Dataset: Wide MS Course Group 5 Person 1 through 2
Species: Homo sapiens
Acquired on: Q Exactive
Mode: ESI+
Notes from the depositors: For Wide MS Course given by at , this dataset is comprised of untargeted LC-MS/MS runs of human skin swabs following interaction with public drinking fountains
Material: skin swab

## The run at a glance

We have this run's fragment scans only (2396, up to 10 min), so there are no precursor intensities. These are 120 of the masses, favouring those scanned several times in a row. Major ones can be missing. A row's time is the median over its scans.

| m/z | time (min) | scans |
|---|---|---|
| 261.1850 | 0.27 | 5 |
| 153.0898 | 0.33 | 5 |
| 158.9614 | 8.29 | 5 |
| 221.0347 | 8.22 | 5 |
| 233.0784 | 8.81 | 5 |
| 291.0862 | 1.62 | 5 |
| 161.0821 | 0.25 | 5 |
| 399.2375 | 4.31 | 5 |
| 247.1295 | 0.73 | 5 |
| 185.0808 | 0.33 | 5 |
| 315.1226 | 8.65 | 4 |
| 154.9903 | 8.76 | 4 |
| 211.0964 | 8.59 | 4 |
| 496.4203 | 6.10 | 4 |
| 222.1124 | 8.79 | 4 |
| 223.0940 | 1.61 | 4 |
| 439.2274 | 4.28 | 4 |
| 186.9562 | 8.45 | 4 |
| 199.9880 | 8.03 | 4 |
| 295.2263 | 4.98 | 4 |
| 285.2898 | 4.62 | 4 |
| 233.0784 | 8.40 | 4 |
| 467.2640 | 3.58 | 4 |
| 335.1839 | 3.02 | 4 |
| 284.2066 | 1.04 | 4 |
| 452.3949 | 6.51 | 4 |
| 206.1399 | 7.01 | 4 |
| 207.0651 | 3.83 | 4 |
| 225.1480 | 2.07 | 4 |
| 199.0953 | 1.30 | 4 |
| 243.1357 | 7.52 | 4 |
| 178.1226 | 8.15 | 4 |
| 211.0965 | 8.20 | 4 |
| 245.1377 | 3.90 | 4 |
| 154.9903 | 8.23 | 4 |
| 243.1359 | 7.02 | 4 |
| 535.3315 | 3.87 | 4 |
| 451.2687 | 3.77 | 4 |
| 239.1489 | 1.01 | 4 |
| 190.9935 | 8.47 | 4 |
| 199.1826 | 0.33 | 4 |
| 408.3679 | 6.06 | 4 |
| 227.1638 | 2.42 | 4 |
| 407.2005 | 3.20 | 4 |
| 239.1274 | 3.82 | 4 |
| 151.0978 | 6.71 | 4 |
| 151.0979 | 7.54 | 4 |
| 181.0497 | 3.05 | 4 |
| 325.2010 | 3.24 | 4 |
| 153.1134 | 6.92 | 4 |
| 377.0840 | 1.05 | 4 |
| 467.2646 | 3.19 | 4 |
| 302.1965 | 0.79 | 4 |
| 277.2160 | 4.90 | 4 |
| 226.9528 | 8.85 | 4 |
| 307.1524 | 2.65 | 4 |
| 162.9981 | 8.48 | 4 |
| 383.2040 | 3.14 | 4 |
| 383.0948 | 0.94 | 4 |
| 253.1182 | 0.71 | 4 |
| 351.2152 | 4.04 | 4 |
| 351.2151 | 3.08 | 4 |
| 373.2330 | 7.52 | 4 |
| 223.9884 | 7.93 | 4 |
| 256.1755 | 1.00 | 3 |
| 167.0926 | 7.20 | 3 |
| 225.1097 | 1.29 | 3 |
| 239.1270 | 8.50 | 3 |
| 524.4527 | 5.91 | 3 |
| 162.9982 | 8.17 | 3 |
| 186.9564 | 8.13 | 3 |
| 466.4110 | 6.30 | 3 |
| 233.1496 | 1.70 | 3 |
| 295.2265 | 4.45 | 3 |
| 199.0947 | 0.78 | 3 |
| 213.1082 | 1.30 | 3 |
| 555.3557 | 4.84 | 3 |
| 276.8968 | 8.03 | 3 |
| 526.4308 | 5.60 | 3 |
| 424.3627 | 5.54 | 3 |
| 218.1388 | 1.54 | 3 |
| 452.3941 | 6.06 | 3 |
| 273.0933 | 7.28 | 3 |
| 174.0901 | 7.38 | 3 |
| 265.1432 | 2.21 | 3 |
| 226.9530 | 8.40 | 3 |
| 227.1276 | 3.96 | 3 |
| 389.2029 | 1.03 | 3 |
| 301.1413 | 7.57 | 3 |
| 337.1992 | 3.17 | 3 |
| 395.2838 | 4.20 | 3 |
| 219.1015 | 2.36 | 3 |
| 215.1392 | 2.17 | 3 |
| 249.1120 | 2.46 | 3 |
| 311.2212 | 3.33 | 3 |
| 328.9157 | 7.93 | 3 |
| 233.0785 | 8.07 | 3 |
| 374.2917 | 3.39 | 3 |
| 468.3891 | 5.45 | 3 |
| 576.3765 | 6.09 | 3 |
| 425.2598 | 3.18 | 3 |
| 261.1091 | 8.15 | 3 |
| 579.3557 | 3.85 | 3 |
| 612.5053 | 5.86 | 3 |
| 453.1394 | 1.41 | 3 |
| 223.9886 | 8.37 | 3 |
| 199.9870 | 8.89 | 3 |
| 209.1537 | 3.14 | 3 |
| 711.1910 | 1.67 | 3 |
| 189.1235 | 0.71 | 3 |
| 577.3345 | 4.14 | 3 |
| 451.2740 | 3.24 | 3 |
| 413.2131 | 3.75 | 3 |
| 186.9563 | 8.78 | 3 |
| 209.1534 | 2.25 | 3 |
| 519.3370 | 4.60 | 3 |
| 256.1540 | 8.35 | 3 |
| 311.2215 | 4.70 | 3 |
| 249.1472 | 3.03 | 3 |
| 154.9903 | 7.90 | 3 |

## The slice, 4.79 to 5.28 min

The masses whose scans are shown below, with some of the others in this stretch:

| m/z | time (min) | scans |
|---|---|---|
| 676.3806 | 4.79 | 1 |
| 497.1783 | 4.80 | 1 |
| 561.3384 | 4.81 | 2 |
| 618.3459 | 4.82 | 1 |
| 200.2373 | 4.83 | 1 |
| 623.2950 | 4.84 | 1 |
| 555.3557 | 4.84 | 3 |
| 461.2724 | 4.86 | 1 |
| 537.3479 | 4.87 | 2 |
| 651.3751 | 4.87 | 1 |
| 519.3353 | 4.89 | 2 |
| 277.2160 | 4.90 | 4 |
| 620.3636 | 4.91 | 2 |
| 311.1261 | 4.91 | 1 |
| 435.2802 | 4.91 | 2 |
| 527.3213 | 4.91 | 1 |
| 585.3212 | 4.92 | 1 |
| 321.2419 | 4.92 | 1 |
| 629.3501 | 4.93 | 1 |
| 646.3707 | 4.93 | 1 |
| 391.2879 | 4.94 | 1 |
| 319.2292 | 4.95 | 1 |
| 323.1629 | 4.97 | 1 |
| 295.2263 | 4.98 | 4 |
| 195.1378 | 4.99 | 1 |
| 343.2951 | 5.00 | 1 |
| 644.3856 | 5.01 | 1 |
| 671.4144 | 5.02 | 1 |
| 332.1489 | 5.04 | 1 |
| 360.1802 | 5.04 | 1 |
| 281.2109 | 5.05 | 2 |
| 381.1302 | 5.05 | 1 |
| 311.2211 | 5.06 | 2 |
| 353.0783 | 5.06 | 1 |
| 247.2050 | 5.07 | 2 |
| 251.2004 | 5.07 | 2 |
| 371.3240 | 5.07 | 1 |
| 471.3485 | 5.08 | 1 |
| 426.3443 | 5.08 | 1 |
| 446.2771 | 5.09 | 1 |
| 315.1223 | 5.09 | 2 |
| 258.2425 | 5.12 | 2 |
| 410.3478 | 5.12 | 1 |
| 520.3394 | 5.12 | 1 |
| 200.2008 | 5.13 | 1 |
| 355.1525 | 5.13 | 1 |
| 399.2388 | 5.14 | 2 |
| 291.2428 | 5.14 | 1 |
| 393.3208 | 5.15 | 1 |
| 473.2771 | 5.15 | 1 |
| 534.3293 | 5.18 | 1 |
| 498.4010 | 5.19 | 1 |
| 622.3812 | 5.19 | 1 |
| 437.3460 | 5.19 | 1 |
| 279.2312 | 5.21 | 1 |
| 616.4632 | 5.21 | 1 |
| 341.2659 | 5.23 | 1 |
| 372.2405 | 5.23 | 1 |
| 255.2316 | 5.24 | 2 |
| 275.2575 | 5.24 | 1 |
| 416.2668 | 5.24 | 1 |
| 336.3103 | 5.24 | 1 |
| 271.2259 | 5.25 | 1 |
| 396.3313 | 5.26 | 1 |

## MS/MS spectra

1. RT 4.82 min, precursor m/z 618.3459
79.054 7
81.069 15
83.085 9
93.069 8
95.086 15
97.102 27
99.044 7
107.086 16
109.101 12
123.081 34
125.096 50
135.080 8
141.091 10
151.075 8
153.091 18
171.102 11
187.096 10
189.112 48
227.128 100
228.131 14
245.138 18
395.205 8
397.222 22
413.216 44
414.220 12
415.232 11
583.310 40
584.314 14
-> Mass differences fit H2O + NH3 to 583.310. Small ions: 125.096 C8H13O+, 107.086 C8H11+, 97.102 C7H13+, 95.086 C7H11+, 81.069 C6H9+.

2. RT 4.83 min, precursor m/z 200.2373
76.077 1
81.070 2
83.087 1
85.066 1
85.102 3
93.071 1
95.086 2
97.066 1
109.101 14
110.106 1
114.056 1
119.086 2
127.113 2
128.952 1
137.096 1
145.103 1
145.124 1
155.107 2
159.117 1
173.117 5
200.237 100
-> Ion formula probably C13H30N+.

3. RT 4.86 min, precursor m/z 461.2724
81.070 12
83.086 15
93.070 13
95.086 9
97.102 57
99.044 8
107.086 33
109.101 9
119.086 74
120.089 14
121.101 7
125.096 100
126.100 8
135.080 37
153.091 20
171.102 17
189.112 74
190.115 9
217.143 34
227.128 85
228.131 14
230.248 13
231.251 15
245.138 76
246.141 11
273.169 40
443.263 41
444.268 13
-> Mass differences fit H2O to 443.263. Tentative formulas, best first: C23H41O9+ 0.69. If right, neutral C23H40O9, [M+H]+. If C23H41O9+: fragment formulas: 245.138 C12H21O5+, 227.128 C12H19O4+, 125.096 C8H13O+.

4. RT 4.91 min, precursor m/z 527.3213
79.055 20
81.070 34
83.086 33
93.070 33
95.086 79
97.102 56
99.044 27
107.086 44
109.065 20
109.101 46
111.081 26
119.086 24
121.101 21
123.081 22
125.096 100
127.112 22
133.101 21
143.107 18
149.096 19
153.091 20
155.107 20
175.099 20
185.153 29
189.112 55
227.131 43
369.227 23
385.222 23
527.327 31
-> Tentative formulas, best first: C28H47O9+ 0.81. If C28H47O9+: peaks explained: 125.096 C8H13O+, 97.102 C7H13+, 95.086 C7H11+.

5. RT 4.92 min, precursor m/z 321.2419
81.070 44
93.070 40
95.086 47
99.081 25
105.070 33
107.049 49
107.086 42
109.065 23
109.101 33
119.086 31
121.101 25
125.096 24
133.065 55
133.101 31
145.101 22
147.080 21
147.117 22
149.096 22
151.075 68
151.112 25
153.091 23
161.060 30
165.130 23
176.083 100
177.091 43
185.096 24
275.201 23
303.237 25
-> Mass differences fit C2H6O to 275.201. Tentative formulas, best first: C20H33O3+ 0.85. If C20H33O3+: assigned ions: 177.091 C11H13O2+, 151.075 C9H11O2+, 133.065 C9H9O+, 107.049 C7H7O+, 95.086 C7H11+, 81.070 C6H9+. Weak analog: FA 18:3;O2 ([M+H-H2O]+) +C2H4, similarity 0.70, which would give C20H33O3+.

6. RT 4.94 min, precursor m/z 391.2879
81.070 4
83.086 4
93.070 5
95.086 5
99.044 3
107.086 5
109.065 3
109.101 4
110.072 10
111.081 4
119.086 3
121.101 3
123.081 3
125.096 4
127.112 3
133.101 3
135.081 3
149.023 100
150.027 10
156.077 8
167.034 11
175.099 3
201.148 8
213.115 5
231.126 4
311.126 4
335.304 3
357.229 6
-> Small ions: 156.077 C6H10N3O2+, 107.086 C8H11+, 95.086 C7H11+. Tentative formulas, best first: C21H43O4S+ 0.20.

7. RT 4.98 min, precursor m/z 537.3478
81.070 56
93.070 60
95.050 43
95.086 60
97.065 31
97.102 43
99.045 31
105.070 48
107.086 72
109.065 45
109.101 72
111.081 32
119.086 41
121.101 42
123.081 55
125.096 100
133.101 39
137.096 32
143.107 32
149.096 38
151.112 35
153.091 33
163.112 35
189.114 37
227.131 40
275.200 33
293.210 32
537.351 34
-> Small ions: 125.096 C8H13O+, 109.101 C8H13+, 107.086 C8H11+, 95.086 C7H11+, 93.070 C7H9+. Tentative formulas, best first: C36H45N2O2+ 0.22.

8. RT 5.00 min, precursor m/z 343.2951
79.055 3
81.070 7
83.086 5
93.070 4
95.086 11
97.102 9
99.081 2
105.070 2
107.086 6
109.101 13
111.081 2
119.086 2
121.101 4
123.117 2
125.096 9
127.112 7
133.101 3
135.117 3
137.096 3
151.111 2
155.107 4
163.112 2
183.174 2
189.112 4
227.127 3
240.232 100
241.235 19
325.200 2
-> Ion formula probably C19H39N2O3+. This scan alone may not settle the call. (p = 0.78)

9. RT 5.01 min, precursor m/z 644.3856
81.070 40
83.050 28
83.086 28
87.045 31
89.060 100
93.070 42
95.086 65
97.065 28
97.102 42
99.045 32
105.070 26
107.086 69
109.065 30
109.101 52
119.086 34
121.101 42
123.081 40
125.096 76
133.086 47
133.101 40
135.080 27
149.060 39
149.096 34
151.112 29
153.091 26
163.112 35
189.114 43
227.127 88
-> Small ions: 125.096 C8H13O+, 109.101 C8H13+, 107.086 C8H11+, 95.086 C7H11+, 89.060 C4H9O2+. Tentative formulas, best first: C29H58NO14+ 0.46.

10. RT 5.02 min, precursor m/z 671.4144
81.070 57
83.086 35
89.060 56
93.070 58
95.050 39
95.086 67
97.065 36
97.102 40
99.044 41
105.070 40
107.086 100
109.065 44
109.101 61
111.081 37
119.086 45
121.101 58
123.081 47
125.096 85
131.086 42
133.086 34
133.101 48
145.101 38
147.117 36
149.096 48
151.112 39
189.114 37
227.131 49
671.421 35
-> Small ions: 125.096 C8H13O+, 121.101 C9H13+, 109.101 C8H13+, 107.086 C8H11+, 95.086 C7H11+.

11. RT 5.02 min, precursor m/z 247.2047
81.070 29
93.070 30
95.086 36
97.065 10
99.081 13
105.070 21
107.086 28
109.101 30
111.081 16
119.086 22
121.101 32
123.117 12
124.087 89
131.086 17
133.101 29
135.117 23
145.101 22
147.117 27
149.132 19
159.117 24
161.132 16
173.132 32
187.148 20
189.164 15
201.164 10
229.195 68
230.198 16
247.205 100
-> Mass differences fit H2O to 229.195, C2H6O to 201.164. Fragments: 229.195 C17H25+, 173.132 C13H17+, 121.101 C9H13+, 95.086 C7H11+. The ion is C17H27O+. (p = 1.00)

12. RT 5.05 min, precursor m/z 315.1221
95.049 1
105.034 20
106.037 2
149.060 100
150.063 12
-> [M+H]+ of C18H18O5; probably Diethylene glycol dibenzoate, O=C(OCCOCCOC(=O)c1ccccc1)c1ccccc1 or a near isomer. (p = 0.89).
Chance of each structure for C18H18O5 [M+H]+: Diethylene glycol dibenzoate, O=C(OCCOCCOC(=O)c1ccccc1)c1ccccc1, p=0.42; other, p=0.58

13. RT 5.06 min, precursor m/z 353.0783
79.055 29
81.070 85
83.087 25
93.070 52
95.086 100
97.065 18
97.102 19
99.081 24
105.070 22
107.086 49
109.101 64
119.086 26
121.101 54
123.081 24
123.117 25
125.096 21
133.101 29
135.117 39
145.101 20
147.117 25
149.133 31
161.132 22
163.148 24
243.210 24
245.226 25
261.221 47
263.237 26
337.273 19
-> Comes out with scan 12, and together they fit one molecule, C18H18O5, as [M+H]+ there and [M+K]+ here. [M+K]+ of C18H18O5, probably Diethylene glycol dibenzoate, O=C(OCCOCCOC(=O)c1ccccc1)c1ccccc1. This ion alone may not settle the call. (p = 0.72)

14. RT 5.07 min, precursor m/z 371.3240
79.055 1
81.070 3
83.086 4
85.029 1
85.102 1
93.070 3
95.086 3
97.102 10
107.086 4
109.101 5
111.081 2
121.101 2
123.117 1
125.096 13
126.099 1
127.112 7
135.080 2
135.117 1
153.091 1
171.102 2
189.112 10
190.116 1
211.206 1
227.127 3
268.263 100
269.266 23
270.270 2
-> Small ions: 127.112 C8H15O+, 125.096 C8H13O+, 97.102 C7H13+.

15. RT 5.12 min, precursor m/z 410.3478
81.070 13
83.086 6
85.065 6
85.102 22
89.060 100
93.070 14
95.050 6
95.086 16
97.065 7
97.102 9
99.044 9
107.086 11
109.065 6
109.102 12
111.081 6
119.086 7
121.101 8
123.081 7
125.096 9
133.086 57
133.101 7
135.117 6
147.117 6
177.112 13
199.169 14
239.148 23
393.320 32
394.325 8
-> Mass differences fit NH3 to 393.320. C21H48NO6+; most likely C21H44O6 as [M+NH4]+. No structure assigned. This scan alone may not settle the call. (p = 0.93).
Chance of each structure for C21H44O6 [M+NH4]+: 2-[2-[2-[2-(2-undecoxyethoxy)ethoxy]ethoxy]ethoxy]ethanol, CCCCCCCCCCCOCCOCCOCCOCCOCCO, p=0.16; other, p=0.84

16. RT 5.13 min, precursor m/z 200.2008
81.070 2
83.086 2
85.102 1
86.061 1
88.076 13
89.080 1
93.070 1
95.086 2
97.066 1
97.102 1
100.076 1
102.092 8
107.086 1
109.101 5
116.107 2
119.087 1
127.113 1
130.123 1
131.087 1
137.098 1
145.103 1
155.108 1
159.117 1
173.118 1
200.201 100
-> Assigned ions: 102.092 C5H12NO+, 88.076 C4H10NO+. [M+H]+ of C12H25NO; probably Dodecanamide, CCCCCCCCCCCC(N)=O or a near isomer. (p = 0.74)

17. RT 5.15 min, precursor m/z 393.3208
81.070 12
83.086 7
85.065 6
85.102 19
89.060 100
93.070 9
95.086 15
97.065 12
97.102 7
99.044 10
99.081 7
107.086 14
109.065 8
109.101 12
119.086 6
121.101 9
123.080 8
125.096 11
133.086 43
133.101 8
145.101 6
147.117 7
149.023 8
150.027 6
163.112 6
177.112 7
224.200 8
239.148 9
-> Appears at about the same time as scan 15, and the two masses fit one molecule, C21H44O6, as [M+NH4]+ there and [M+H]+ here. Assigned ions: 95.086 C7H11+, 85.102 C6H13+. Tentatively 2-[2-[2-[2-(2-undecoxyethoxy)ethoxy]ethoxy]ethoxy]ethanol, CCCCCCCCCCCOCCOCCOCCOCCOCCO or a related isomer (C21H44O6, [M+H]+). (p = 0.51). Likely class: Organooxygen compounds.
Chance of each structure for C21H44O6 [M+H]+: 2-[2-[2-[2-(2-undecoxyethoxy)ethoxy]ethoxy]ethoxy]ethanol, CCCCCCCCCCCOCCOCCOCCOCCOCCO, p=0.37; other, p=0.63

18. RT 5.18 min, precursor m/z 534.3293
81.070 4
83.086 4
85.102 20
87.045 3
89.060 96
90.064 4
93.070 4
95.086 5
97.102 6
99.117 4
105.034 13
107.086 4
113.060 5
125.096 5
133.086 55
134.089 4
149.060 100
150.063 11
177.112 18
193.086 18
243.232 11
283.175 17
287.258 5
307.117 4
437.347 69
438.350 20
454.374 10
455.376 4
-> Assigned ions: 437.347 C23H49O7+, 149.060 C9H9O2+, 133.086 C6H13O3+, 89.060 C4H9O2+. C23H52NO10S+; most likely C23H48O10S as [M+NH4]+. No structure assigned. (p = 0.86).
Chance of each structure for C23H48O10S [M+NH4]+: CCCCCCCCCCCOCCOCCOCCOCCOCCOCCOS(=O)(=O)O (in silico), p=0.19; other, p=0.81

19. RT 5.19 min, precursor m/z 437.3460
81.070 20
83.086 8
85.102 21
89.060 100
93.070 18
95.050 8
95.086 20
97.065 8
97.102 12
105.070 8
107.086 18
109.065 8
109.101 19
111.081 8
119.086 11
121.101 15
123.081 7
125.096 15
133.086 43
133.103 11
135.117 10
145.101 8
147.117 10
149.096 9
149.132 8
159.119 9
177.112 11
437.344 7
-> Ion formula probably C23H49O7+. (p = 0.71).
Chance of each structure for C23H48O7 [M+H]+: CCCCCCCCCCCOCCOCCOCCOCCOCCOCCO, p=0.49; other, p=0.51

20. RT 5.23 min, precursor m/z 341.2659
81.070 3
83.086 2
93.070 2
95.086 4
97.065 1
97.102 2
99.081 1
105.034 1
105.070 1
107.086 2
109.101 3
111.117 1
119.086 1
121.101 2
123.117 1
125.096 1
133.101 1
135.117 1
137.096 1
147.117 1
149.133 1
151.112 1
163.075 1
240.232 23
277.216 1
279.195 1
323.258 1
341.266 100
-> Ion formula probably C18H38NaO4+. This ion alone may not settle the call.

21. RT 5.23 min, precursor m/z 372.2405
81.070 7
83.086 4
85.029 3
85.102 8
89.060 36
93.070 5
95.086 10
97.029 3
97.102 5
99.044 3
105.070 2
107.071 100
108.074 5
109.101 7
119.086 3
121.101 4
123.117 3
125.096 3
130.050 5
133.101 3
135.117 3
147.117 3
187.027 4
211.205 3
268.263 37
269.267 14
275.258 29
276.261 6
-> Fragment formulas: 275.258 C16H35O3+, 107.071 C4H11O3+, 89.060 C4H9O2+. [M+NH4]+ of C16H34O6S; probably 2-(2-dodecoxyethoxy)ethyl hydrogen sulfate, CCCCCCCCCCCCOCCOCCOS(=O)(=O)O or a near isomer. (p = 0.72) Likely class: Organic sulfuric acids and derivatives.

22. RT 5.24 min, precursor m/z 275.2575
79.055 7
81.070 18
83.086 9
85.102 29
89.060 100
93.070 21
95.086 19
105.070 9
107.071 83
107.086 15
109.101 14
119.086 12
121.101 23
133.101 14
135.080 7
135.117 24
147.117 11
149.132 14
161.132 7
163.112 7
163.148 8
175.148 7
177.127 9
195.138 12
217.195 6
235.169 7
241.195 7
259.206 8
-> Tentatively 2-(2-dodecoxyethoxy)ethanol, CCCCCCCCCCCCOCCOCCO or a related isomer (C16H34O3, [M+H]+). This scan alone may not settle the call. (p = 0.52)

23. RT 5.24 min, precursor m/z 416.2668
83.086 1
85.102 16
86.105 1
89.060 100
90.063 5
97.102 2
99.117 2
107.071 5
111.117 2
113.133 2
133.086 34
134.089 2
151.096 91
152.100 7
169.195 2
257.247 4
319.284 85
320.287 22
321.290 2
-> Fragments: 319.284 C18H39O4+, 151.096 C6H15O4+, 133.086 C6H13O3+, 89.060 C4H9O2+. [M+NH4]+ of C18H38O7S; probably 2-[2-(2-dodecoxyethoxy)ethoxy]ethyl hydrogen sulfate, CCCCCCCCCCCCOCCOCCOCCOS(=O)(=O)O or a near isomer. (p = 0.70) Likely class: Organic sulfuric acids and derivatives.

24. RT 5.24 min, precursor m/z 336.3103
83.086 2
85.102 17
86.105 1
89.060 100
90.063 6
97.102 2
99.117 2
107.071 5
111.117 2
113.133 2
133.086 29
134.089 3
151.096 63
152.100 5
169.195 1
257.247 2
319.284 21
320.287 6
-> Mass differences fit NH3 to 319.284. Fragments: 319.284 C18H39O4+, 151.096 C6H15O4+, 85.102 C6H13+. [M+NH4]+ of C18H38O4; probably Triethylene Glycol Monododecyl Ether, CCCCCCCCCCCCOCCOCCOCCO or a near isomer. (p = 0.72) Likely class: Organooxygen compounds.

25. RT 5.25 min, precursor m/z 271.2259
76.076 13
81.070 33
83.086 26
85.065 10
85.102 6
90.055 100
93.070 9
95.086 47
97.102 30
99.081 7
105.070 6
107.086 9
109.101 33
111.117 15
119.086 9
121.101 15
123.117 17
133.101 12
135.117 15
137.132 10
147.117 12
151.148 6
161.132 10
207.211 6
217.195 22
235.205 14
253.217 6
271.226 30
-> Mass differences fit 2 H2O to 235.205, 3 H2O to 217.195. Peaks explained: 109.101 C8H13+, 97.102 C7H13+, 95.086 C7H11+, 81.070 C6H9+. C16H31O3+; most likely C16H30O3 as [M+H]+. No structure assigned. (p = 0.87)

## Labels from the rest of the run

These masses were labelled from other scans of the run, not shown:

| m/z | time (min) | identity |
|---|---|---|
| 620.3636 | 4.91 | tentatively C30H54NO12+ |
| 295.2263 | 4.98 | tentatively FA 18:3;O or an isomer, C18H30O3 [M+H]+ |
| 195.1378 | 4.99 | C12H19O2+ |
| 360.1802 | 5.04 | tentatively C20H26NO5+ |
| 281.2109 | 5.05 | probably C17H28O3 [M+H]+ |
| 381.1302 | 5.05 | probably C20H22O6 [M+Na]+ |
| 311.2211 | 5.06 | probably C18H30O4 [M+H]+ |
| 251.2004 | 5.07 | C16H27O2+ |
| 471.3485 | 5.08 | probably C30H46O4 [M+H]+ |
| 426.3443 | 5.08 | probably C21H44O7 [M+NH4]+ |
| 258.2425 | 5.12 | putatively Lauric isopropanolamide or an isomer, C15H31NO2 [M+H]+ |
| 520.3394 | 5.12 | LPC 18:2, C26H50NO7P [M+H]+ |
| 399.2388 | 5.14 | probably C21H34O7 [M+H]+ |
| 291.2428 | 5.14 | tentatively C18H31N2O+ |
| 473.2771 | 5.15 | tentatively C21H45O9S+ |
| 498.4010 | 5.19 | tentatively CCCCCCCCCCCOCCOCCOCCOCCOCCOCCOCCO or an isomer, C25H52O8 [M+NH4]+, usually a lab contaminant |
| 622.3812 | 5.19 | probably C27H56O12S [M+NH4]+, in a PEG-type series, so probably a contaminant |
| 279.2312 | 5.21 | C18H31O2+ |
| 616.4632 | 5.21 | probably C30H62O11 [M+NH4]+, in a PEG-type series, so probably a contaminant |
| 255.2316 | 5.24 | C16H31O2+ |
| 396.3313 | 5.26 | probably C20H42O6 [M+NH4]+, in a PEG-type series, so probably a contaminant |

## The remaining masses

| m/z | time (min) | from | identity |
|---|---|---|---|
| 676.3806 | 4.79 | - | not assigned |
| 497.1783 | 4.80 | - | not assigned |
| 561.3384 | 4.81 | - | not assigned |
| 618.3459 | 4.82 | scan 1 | not assigned |
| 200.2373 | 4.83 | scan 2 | tentatively C13H30N+ |
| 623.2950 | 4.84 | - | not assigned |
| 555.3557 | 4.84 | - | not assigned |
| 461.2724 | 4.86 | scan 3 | not assigned |
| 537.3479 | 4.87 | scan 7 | not assigned |
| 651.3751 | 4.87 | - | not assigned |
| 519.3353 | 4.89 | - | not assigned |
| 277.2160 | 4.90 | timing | probably [M+H-H2O]+ of the molecule that gives 295.2263 (tentatively FA 18:3;O or an isomer) |
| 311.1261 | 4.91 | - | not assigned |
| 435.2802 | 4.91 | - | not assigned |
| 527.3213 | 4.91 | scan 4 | not assigned |
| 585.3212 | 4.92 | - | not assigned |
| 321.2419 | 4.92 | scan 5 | not assigned |
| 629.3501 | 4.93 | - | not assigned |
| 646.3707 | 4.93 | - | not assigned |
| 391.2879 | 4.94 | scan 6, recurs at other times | not assigned (perhaps background, or a peak's tail) |
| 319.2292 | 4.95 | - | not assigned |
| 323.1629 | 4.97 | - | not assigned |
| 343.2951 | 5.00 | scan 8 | tentatively C19H39N2O3+ |
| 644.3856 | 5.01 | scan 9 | not assigned |
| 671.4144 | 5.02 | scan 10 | not assigned |
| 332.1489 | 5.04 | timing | probably [M+NH4]+ of the molecule that gives 315.1223 (likely Diethylene glycol dibenzoate or an isomer), usually a lab contaminant |
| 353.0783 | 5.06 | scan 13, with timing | probably [M+K]+ of the molecule that gives 315.1223 (likely Diethylene glycol dibenzoate or an isomer), usually a lab contaminant |
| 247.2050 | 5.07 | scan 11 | C17H27O+ |
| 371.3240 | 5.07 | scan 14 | not assigned |
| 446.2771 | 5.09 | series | likely a PEG-type polymer or detergent, in a series 44.026 Da apart in neutral mass |
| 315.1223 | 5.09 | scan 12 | likely Diethylene glycol dibenzoate or an isomer, C18H18O5 [M+H]+, usually a lab contaminant |
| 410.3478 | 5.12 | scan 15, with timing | probably [M+NH4]+ of the molecule that gives 393.3208 (C21H44O6), usually a lab contaminant |
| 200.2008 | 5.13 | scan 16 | likely Dodecanamide or an isomer, C12H25NO [M+H]+, usually a lab contaminant |
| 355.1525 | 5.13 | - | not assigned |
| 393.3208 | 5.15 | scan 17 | tentatively 2-[2-[2-[2-(2-undecoxyethoxy)ethoxy]ethoxy]ethoxy]ethanol or an isomer, C21H44O6 [M+H]+, usually a lab contaminant |
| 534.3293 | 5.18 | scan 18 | probably C23H48O10S [M+NH4]+, in a PEG-type series, so probably a contaminant |
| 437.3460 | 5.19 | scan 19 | tentatively C23H49O7+ |
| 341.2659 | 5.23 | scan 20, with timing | probably [M+Na]+ of the molecule that gives 336.3103 (likely Triethylene Glycol Monododecyl Ether or an isomer), usually a lab contaminant |
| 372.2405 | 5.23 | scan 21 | likely 2-(2-dodecoxyethoxy)ethyl hydrogen sulfate or an isomer, C16H34O6S [M+NH4]+, usually a lab contaminant |
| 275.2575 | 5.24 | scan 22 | tentatively 2-(2-dodecoxyethoxy)ethanol or an isomer, C16H34O3 [M+H]+, usually a lab contaminant |
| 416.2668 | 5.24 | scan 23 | likely 2-[2-(2-dodecoxyethoxy)ethoxy]ethyl hydrogen sulfate or an isomer, C18H38O7S [M+NH4]+, usually a lab contaminant |
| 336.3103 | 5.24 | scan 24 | likely Triethylene Glycol Monododecyl Ether or an isomer, C18H38O4 [M+NH4]+, usually a lab contaminant |
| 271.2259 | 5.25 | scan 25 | probably C16H30O3 [M+H]+ |

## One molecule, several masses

- At 4.98 min, 2 masses probably come from one molecule, tentatively FA 18:3;O or an isomer (C18H30O3): 295.2263 [M+H]+ and 277.2160 [M+H-H2O]+.
- At 5.09 min, 3 masses probably come from one molecule, likely Diethylene glycol dibenzoate or an isomer (C18H18O5), usually a lab contaminant: 315.1223 [M+H]+, 332.1489 [M+NH4]+ and 353.0783 [M+K]+.
- At 5.15 min, 2 masses probably come from one molecule, tentatively 2-[2-[2-[2-(2-undecoxyethoxy)ethoxy]ethoxy]ethoxy]ethanol or an isomer (C21H44O6), usually a lab contaminant: 393.3208 [M+H]+ and 410.3478 [M+NH4]+.
- At 5.24 min, 2 masses probably come from one molecule, likely Triethylene Glycol Monododecyl Ether or an isomer (C18H38O4), usually a lab contaminant: 336.3103 [M+NH4]+ and 341.2659 [M+Na]+.